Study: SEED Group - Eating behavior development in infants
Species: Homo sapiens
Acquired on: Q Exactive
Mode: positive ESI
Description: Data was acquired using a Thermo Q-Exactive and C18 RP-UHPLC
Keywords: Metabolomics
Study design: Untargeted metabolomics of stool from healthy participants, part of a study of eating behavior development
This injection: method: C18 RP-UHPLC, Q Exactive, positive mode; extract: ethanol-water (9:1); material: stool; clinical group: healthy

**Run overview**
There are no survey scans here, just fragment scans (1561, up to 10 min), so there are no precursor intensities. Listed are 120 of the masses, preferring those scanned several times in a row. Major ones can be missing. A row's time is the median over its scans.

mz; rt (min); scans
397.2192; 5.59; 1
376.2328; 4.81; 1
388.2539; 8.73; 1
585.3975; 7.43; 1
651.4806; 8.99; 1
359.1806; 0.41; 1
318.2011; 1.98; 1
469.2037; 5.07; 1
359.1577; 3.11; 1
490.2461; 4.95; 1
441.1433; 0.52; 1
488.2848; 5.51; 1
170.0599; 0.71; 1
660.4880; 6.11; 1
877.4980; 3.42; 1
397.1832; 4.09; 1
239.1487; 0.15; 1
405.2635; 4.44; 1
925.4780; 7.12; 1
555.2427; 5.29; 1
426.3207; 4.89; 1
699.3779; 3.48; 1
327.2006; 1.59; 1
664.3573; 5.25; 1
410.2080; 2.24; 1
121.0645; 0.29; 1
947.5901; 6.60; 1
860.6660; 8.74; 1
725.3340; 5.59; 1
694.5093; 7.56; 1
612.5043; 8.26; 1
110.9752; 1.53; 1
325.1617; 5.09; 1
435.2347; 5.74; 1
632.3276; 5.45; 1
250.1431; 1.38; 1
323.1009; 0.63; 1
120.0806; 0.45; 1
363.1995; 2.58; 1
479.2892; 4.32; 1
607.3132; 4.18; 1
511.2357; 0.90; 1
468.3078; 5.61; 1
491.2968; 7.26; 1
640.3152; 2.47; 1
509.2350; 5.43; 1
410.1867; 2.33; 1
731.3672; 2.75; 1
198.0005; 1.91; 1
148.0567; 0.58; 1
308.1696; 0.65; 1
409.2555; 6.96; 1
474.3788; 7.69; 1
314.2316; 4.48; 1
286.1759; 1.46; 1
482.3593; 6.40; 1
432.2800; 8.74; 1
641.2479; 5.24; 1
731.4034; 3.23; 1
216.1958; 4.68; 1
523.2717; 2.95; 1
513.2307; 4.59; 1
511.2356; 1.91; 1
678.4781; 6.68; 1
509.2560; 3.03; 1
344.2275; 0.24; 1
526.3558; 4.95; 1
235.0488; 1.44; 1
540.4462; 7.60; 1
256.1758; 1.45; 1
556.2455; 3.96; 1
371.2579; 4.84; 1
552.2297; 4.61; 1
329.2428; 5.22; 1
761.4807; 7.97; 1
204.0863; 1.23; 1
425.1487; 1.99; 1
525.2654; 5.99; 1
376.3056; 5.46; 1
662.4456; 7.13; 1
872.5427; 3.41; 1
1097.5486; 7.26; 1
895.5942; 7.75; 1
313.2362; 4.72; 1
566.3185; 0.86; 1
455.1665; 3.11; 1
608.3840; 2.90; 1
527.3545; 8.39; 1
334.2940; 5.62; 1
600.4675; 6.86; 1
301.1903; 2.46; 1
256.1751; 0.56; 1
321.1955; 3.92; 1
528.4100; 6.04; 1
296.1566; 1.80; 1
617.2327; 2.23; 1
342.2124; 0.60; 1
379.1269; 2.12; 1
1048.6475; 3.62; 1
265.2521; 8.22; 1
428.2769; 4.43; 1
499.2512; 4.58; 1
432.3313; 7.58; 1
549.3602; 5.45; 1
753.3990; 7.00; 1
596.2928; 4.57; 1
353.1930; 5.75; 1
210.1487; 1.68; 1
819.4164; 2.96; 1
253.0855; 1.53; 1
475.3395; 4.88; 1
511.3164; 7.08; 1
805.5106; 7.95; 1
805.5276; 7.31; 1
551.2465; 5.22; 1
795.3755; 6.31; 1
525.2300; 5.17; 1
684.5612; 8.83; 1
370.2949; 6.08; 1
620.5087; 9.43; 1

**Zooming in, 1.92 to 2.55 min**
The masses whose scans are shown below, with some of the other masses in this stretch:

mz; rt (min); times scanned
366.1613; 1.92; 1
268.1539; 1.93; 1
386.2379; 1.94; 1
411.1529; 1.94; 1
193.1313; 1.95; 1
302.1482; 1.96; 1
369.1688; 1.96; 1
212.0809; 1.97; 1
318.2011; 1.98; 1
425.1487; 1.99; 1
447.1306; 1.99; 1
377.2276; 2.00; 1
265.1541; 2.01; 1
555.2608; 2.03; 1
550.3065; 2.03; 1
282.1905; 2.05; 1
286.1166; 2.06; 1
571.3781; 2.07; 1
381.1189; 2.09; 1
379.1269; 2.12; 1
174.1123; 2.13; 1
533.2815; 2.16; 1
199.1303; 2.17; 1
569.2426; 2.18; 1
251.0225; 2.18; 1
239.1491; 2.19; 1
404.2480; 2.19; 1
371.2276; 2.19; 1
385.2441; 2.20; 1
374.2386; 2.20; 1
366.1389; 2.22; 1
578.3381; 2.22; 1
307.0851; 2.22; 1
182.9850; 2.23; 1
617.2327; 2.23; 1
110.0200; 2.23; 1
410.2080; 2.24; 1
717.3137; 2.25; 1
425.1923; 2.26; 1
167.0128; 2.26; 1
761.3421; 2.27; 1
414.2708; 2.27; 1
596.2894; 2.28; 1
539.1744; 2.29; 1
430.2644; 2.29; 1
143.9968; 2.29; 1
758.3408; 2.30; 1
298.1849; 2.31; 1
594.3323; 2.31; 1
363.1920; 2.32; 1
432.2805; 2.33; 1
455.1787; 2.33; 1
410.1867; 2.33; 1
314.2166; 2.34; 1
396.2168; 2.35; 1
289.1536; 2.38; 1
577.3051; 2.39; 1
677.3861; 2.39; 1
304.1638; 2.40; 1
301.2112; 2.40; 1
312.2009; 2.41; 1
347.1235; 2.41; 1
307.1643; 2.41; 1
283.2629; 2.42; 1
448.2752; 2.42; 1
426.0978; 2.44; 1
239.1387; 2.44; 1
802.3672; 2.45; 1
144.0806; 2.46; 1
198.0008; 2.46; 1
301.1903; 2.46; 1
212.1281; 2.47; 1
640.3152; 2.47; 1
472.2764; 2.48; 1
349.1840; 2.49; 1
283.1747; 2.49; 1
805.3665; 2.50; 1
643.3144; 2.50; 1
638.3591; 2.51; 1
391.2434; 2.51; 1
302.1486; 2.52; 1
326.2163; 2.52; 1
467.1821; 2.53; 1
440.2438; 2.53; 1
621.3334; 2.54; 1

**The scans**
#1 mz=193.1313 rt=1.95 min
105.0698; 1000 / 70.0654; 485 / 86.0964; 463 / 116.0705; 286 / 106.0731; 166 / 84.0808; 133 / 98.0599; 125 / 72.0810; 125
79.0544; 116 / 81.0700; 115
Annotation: Low-mass fragments fit 116.0705 C5H10NO2+, 98.0599 C5H8NO+, 86.0964 C5H12N+, 84.0808 C5H10N+, 70.0654 C4H8N+. Possible markers: 86.0964 (leucine or isoleucine immonium), 70.0654 (proline immonium).

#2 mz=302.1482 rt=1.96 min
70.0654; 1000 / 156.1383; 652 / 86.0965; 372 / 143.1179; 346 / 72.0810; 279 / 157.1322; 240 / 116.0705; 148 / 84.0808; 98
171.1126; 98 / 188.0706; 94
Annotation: Likely prolyltryptophan, O=C(O)C(Cc1c[nH]c2ccccc12)NC(=O)C1CCCN1 or a close isomer (C16H19N3O3, [M+H]+). (p = 0.71) Likely class: Carboxylic acids and derivatives.

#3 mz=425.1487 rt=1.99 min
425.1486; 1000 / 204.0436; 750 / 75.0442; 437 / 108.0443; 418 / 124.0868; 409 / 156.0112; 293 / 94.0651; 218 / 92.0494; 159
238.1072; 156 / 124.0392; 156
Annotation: C18H25N4O6S+; most likely C18H24N4O6S as [M+H]+. No structure assigned. (p = 0.90).
Candidates for C18H24N4O6S [M+H]+, with the chance of each: Cc1cc(C)nc(NS(=O)(=O)c2ccc(NC3OC(C)C(O)C(O)C3O)cc2)n1 (in silico) (21%); none of these (79%)

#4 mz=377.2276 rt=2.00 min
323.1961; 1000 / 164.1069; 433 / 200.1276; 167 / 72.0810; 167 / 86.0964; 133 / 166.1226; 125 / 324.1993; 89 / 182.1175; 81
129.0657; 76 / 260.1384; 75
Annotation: C17H33N2O7+; most likely C17H32N2O7 as [M+H]+. No structure assigned. (p = 0.93)

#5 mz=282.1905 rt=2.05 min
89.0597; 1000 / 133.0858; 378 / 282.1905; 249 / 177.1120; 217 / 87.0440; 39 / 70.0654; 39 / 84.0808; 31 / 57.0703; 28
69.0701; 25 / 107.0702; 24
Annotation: [M+NH4]+ of C12H24O6, probably 18-Crown-6, C1COCCOCCOCCOCCOCCO1. (p = 0.78). Likely class: Organooxygen compounds.
Candidates for C12H24O6 [M+NH4]+, with the chance of each: 18-Crown-6, C1COCCOCCOCCOCCOCCO1 (78%); none of these (22%)

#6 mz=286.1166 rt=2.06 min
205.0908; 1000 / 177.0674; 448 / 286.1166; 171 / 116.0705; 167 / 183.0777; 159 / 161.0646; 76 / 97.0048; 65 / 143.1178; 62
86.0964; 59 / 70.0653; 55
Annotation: Low-mass fragments fit 143.1178 C7H15N2O+, 116.0705 C5H10NO2+, 86.0964 C5H12N+, 70.0653 C4H8N+.

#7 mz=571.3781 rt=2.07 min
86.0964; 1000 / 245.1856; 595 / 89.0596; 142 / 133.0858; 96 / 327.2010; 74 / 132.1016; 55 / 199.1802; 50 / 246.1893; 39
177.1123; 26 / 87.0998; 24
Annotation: Low-mass fragments fit 89.0596 C4H9O2+, 86.0964 C5H12N+. Possible markers: 86.0964 (leucine or isoleucine immonium).

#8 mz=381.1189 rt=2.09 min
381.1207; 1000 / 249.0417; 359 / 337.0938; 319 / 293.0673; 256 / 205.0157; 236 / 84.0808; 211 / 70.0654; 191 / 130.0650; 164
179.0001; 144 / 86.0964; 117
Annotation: Low-mass fragments fit 130.0650 C9H8N+, 86.0964 C5H12N+, 84.0808 C5H10N+, 70.0654 C4H8N+. Possible markers: 130.0650 (indole methylene), 86.0964 (leucine or isoleucine immonium), 84.0808 (lysine or pipecolate immonium). Candidate ion formulas, none certain: C19H17N4O5+ 0.39.

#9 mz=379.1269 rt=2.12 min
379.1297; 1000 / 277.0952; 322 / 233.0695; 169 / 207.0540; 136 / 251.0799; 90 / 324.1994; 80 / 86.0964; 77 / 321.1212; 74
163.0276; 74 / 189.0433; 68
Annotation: Reads as metal adduct ion. (p = 0.53)

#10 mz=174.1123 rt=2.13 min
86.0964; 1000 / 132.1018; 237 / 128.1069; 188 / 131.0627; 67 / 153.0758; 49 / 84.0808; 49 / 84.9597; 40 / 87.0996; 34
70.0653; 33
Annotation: Neutral losses: C2H2O to 132.1018, CH2O2 to 128.1069. Tentatively N-acetyl-l-leucine, CC(=O)NC(CC(C)C)C(=O)O or a related isomer (C8H15NO3, [M+H]+). (p = 0.62) Likely class: Carboxylic acids and derivatives.

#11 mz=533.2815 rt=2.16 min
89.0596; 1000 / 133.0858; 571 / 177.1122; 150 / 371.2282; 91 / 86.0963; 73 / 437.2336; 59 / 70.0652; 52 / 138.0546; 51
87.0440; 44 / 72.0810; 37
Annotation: C22H45O14+; most likely C22H44O14 as [M+H]+. No structure assigned. (p = 0.92). Likely class: Organooxygen compounds.
Candidates for C22H44O14 [M+H]+, with the chance of each: OCCOCCOCCOCCOCCOCCOCCOCCOC1OC(CO)C(O)C(O)C1O (in silico) (19%); none of these (81%)

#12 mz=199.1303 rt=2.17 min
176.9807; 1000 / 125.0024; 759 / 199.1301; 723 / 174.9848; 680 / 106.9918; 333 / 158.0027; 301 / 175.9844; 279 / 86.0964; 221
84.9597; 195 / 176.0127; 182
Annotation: No annotation.

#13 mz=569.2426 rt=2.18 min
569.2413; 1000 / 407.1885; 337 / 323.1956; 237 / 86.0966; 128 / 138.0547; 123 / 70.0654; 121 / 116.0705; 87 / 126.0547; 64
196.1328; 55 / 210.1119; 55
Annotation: Neutral losses: C6H10O5 to 407.1885. Low-mass fragments fit 138.0547 C7H8NO2+, 116.0705 C5H10NO2+, 86.0966 C5H12N+, 70.0654 C4H8N+. Possible markers: 86.0966 (leucine or isoleucine immonium), 70.0654 (proline immonium).

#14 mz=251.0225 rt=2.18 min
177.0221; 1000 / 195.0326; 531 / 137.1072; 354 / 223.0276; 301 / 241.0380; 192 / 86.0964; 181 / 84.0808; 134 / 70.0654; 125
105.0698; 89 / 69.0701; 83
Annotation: Likely calcium adduct ion: CaC10H11O5+. This scan alone may not settle the call. (p = 0.93)

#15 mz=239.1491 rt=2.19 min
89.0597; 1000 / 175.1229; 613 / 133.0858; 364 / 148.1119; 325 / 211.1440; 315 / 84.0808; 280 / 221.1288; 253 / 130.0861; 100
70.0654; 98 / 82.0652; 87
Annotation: Low-mass fragments fit 130.0861 C6H12NO2+, 89.0597 C4H9O2+, 84.0808 C5H10N+, 82.0652 C5H8N+, 70.0654 C4H8N+. Possible markers: 89.0597 (polyethylene glycol unit), 84.0808 (lysine or pipecolate immonium).

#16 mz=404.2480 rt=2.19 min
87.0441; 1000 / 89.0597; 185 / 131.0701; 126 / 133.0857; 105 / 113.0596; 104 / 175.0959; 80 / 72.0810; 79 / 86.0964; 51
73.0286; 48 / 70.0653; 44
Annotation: Tentative composition C16H38NO10+. Another ion of the same compound would help confirm this. (p = 0.74)

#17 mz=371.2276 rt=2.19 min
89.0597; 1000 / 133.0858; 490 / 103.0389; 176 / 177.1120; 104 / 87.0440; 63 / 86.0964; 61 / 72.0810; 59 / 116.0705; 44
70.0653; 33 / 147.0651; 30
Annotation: [M+H]+ of C16H34O9, probably Octaethylene glycol, OCCOCCOCCOCCOCCOCCOCCOCCO. (p = 0.89). Likely class: Organooxygen compounds.
Candidates for C16H34O9 [M+H]+, with the chance of each: Octaethylene glycol, OCCOCCOCCOCCOCCOCCOCCOCCO (89%); none of these (11%)

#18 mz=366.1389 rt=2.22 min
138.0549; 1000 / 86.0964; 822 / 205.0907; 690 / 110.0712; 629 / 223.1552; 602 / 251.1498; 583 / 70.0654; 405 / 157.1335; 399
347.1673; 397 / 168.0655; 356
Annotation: Tentative composition C14H24NO10+. (p = 0.87)

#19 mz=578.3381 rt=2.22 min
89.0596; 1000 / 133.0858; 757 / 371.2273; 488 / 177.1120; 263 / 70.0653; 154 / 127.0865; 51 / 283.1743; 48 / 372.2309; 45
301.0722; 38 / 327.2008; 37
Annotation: C28H45N6O7+; most likely C28H44N6O7 as [M+H]+. No structure assigned. The selected precursor is its M+1 isotope peak. (p = 0.78)

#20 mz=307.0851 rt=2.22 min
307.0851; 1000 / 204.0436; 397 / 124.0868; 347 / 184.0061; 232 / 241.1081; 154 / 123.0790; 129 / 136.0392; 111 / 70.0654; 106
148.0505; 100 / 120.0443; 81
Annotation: [M+H]+ of C13H14N4O3S, probably Cc1cc(C)nc(NS(=O)(=O)c2ccc(NC=O)cc2)n1. (p = 0.71). Likely class: Benzene and substituted derivatives.
Candidates for C13H14N4O3S [M+H]+, with the chance of each: Cc1cc(C)nc(NS(=O)(=O)c2ccc(NC=O)cc2)n1 (71%); none of these (29%)

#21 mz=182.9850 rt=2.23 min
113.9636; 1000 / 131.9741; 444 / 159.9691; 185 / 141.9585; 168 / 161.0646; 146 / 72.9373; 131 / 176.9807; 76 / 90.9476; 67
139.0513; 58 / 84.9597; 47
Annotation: Reads as inorganic or metal-containing ion. (p = 0.80)

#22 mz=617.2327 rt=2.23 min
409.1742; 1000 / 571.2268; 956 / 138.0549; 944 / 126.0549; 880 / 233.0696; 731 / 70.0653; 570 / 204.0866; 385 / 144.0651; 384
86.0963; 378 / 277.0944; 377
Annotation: Neutral losses: CH2O2 to 571.2268. Tentative composition C30H37N2O12+. (p = 0.55)

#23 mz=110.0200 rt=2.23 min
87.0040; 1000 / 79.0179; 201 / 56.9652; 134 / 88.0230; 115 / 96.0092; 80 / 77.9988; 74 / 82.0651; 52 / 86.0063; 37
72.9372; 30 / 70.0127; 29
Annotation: Reads as inorganic or metal-containing ion. This scan alone may not settle the call. (p = 0.89)

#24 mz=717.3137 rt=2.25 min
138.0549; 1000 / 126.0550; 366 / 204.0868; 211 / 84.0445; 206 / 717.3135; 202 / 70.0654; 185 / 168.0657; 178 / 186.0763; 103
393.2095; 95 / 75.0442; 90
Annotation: Low-mass fragments fit 168.0657 C8H10NO3+, 138.0549 C7H8NO2+, 126.0550 C6H8NO2+, 84.0445 C4H6NO+, 70.0654 C4H8N+. Possible markers: 84.0445 (glutamate or glutamine fragment), 70.0654 (proline immonium).

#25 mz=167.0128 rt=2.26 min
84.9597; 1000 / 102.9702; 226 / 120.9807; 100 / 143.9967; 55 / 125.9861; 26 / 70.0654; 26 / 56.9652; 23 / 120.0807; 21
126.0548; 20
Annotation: Reads as inorganic or metal-containing ion. (p = 0.80)

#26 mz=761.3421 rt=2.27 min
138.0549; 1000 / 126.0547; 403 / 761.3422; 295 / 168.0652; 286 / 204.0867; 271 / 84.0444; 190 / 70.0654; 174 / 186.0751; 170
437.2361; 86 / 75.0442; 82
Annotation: Low-mass fragments fit 138.0549 C7H8NO2+, 126.0547 C6H8NO2+, 84.0444 C4H6NO+, 75.0442 C3H7O2+, 70.0654 C4H8N+. Possible markers: 84.0444 (glutamate or glutamine fragment), 70.0654 (proline immonium).

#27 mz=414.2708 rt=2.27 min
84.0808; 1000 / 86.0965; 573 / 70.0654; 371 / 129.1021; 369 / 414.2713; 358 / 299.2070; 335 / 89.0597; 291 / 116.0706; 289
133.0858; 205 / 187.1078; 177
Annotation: C19H36N5O5+; most likely C19H35N5O5 as [M+H]+. No structure assigned. (p = 0.75)

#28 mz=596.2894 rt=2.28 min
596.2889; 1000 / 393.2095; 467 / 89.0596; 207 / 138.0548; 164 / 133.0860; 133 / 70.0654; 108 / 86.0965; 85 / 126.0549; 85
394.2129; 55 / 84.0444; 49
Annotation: Neutral losses: C8H13NO5 to 393.2095. Tentative composition C27H42N5O10+. This scan alone may not settle the call. (p = 0.58)

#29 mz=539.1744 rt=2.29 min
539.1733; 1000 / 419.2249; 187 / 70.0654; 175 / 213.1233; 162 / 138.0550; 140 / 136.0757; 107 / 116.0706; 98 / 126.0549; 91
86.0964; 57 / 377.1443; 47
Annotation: Low-mass fragments fit 138.0550 C7H8NO2+, 136.0757 C8H10NO+, 126.0549 C6H8NO2+, 116.0706 C5H10NO2+, 70.0654 C4H8N+. Possible markers: 136.0757 (tyrosine immonium), 70.0654 (proline immonium).

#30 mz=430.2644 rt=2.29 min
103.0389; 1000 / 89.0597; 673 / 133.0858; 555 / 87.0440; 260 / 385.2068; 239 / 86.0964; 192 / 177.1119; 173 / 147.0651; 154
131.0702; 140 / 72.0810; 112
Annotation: Neutral losses: C2H7N to 385.2068. Tentatively CCOC(=O)COCCOCCOCCOCCOCCOCCOCCO (C18H36O10, [M+NH4]+). (p = 0.66). Likely class: Carboxylic acids and derivatives.
Candidates for C18H36O10 [M+NH4]+, with the chance of each: CCOC(=O)COCCOCCOCCOCCOCCOCCOCCO (66%); COC(=O)CCOCCOCCOCCOCCOCCOCCOCCO (5%); none of these (29%)

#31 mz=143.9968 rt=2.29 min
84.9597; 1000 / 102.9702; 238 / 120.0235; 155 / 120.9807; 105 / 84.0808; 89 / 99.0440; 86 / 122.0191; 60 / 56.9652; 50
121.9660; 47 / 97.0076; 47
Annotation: Reads as inorganic or metal-containing ion. (p = 0.80)

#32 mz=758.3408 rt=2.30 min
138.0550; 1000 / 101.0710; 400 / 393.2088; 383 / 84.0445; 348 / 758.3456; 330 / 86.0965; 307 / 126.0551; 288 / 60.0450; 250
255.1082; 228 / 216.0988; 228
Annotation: Low-mass fragments fit 138.0550 C7H8NO2+, 126.0551 C6H8NO2+, 101.0710 C4H9N2O+, 86.0965 C5H12N+, 84.0445 C4H6NO+. Possible markers: 86.0965 (leucine or isoleucine immonium), 84.0445 (glutamate or glutamine fragment).

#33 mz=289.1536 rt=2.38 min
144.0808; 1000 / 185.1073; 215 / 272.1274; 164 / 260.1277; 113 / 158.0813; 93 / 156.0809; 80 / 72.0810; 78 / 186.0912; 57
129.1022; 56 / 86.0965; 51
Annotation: Tentative composition C16H21N2O3+. (p = 0.80)

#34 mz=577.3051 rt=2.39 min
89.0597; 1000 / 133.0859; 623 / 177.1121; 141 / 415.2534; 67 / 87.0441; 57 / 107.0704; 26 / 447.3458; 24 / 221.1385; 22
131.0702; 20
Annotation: C24H49O15+; most likely C24H48O15 as [M+H]+. No structure assigned. (p = 0.90). Likely class: Organooxygen compounds.
Candidates for C24H48O15 [M+H]+, with the chance of each: OCCOCCOCCOCCOCCOCCOCCOCCOCCOC1OC(CO)C(O)C(O)C1O (in silico) (22%); none of these (78%)

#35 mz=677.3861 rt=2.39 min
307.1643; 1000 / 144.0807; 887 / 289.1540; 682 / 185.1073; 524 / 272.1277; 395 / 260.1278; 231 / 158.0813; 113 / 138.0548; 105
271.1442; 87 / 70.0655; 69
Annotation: Low-mass fragments fit 158.0813 C7H12NO3+, 144.0807 C10H10N+, 138.0548 C7H8NO2+, 70.0655 C4H8N+.

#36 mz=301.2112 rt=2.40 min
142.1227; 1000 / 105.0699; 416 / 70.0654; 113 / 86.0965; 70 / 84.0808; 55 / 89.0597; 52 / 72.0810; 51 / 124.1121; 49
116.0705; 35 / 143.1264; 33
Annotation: C15H29N2O4+; most likely C15H28N2O4 as [M+H]+. No structure assigned. (p = 0.95) Likely class: Carboxylic acids and derivatives.

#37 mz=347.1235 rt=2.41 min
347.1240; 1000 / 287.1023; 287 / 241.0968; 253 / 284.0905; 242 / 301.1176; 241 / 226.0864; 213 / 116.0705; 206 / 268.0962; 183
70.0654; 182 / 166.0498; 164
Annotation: Tentative composition C17H19N2O6+. (p = 0.84)

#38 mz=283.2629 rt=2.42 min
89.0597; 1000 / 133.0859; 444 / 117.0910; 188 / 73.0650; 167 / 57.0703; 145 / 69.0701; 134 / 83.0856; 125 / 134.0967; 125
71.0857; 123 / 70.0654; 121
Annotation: Low-mass fragments fit 117.0910 C6H13O2+, 89.0597 C4H9O2+, 73.0650 C4H9O+, 69.0701 C5H9+, 57.0703 C4H9+. Possible markers: 89.0597 (polyethylene glycol unit).

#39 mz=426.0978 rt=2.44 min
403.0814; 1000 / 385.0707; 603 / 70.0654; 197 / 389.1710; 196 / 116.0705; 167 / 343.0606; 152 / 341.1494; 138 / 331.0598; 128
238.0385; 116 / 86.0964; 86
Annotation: Low-mass fragments fit 116.0705 C5H10NO2+, 86.0964 C5H12N+, 70.0654 C4H8N+. Possible markers: 70.0654 (proline immonium).

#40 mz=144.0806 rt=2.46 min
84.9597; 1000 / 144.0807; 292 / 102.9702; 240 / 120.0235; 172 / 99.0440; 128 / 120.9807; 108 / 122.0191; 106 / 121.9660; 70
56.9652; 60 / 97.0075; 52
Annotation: Tentative composition C10H10N+. Some main peaks are unassigned, so the spectrum may be mixed.

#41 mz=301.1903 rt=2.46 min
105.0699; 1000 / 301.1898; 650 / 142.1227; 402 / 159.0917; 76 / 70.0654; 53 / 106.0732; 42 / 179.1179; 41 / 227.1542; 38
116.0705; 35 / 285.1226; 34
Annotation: Composition C18H25N2O2+; not identified further. (p = 0.95)

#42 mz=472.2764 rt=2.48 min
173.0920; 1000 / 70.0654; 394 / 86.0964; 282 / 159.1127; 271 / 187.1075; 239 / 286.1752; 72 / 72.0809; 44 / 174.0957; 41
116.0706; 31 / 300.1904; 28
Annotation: C21H38N5O7+; most likely C21H37N5O7 as [M+H]+. No structure assigned. (p = 0.99)

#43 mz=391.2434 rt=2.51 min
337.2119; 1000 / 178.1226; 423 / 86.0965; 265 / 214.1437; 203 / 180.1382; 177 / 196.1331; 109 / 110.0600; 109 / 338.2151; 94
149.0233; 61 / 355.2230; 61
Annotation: C18H35N2O7+; most likely C18H34N2O7 as [M+H]+. No structure assigned. (p = 0.94) Likely class: Carboxylic acids and derivatives.

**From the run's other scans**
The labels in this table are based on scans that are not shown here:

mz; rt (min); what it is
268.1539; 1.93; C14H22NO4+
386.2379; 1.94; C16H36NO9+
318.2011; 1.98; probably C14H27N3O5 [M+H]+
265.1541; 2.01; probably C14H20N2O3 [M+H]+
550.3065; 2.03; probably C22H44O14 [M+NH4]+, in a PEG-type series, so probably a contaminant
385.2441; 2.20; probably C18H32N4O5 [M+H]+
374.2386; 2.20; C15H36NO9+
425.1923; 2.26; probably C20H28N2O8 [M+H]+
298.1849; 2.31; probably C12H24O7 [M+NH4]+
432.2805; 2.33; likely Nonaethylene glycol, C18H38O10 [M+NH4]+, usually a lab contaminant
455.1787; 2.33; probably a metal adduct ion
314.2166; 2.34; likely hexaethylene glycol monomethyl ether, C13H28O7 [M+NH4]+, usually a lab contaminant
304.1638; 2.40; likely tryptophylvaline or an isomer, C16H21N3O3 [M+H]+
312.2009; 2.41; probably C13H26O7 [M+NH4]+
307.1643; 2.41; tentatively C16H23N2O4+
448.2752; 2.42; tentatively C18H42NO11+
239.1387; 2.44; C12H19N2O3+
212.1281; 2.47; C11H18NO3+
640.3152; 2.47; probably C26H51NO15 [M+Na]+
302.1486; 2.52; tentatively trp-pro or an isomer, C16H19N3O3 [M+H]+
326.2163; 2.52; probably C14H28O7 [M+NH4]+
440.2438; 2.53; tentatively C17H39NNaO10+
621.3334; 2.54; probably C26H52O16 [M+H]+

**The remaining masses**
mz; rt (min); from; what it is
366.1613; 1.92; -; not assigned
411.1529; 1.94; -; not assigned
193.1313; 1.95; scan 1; not assigned
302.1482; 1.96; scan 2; likely prolyltryptophan or an isomer, C16H19N3O3 [M+H]+
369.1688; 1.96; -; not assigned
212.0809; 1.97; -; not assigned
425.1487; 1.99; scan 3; probably C18H24N4O6S [M+H]+
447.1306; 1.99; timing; probably [M+Na]+ of the molecule that gives 425.1487 (C18H24N4O6S)
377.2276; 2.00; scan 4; probably C17H32N2O7 [M+H]+
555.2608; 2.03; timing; probably [M+Na]+ of the molecule that gives 550.3065 (C22H44O14), in a PEG-type series, so probably a contaminant
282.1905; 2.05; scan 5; likely 18-Crown-6, C12H24O6 [M+NH4]+, usually a lab contaminant
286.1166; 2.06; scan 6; not assigned
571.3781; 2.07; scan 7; not assigned
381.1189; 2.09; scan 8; not assigned
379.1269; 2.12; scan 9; probably a metal adduct ion
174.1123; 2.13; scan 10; tentatively N-acetyl-l-leucine or an isomer, C8H15NO3 [M+H]+
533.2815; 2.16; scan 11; probably C22H44O14 [M+H]+
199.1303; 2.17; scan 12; not assigned
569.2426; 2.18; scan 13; not assigned
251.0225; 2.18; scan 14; probably a calcium adduct ion
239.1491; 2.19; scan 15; not assigned
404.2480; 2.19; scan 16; tentatively C16H38NO10+
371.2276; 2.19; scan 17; likely Octaethylene glycol, C16H34O9 [M+H]+, usually a lab contaminant
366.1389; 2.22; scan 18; tentatively C14H24NO10+
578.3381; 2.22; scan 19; perhaps an isotope peak of C28H45N6O7+
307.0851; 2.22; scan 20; likely Cc1cc(C)nc(NS(=O)(=O)c2ccc(NC=O)cc2)n1, C13H14N4O3S [M+H]+
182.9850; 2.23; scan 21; probably an inorganic or metal-containing ion
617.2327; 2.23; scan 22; tentatively C30H37N2O12+
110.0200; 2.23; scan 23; probably an inorganic or metal-containing ion
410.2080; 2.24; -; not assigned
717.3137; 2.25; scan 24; not assigned
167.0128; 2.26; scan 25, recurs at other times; probably an inorganic or metal-containing ion (perhaps background, or a peak's tail)
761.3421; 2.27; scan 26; not assigned
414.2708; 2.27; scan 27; probably C19H35N5O5 [M+H]+
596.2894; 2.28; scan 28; tentatively C27H42N5O10+
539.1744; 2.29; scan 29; not assigned
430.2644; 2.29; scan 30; tentatively CCOC(=O)COCCOCCOCCOCCOCCOCCOCCO, C18H36O10 [M+NH4]+, usually a lab contaminant
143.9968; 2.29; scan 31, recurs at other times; probably an inorganic or metal-containing ion (perhaps background, or a peak's tail)
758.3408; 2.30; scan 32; not assigned
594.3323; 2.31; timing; probably [M+NH4]+ of the molecule that gives 577.3051 (C24H48O15)
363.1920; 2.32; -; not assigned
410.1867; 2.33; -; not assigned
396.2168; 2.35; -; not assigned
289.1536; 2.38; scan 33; tentatively C16H21N2O3+
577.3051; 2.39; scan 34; probably C24H48O15 [M+H]+
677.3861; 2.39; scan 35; not assigned
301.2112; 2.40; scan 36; probably C15H28N2O4 [M+H]+
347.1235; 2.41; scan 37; tentatively C17H19N2O6+
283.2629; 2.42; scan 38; not assigned
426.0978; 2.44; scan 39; not assigned
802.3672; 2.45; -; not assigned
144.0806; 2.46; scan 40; tentatively C10H10N+ (the spectrum may be mixed)
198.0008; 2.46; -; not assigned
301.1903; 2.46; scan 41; C18H25N2O2+
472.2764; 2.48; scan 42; probably C21H37N5O7 [M+H]+
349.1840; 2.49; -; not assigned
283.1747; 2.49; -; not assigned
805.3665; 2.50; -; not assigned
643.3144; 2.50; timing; probably [M+Na]+ of the molecule that gives 621.3334 (C26H52O16)
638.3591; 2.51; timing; probably [M+NH4]+ of the molecule that gives 621.3334 (C26H52O16)
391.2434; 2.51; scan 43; probably C18H34N2O7 [M+H]+
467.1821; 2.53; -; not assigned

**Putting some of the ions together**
- At 1.99 min, 2 masses probably come from one molecule, C18H24N4O6S: 425.1487 [M+H]+ and 447.1306 [M+Na]+.
- At 2.03 min, 2 masses probably come from one molecule, C22H44O14, in a PEG-type series, so probably a contaminant: 550.3065 [M+NH4]+ and 555.2608 [M+Na]+.
- At 2.39 min, 2 masses probably come from one molecule, C24H48O15: 577.3051 [M+H]+ and 594.3323 [M+NH4]+.
- At 2.54 min, 3 masses probably come from one molecule, C26H52O16: 621.3334 [M+H]+, 643.3144 [M+Na]+ and 638.3591 [M+NH4]+.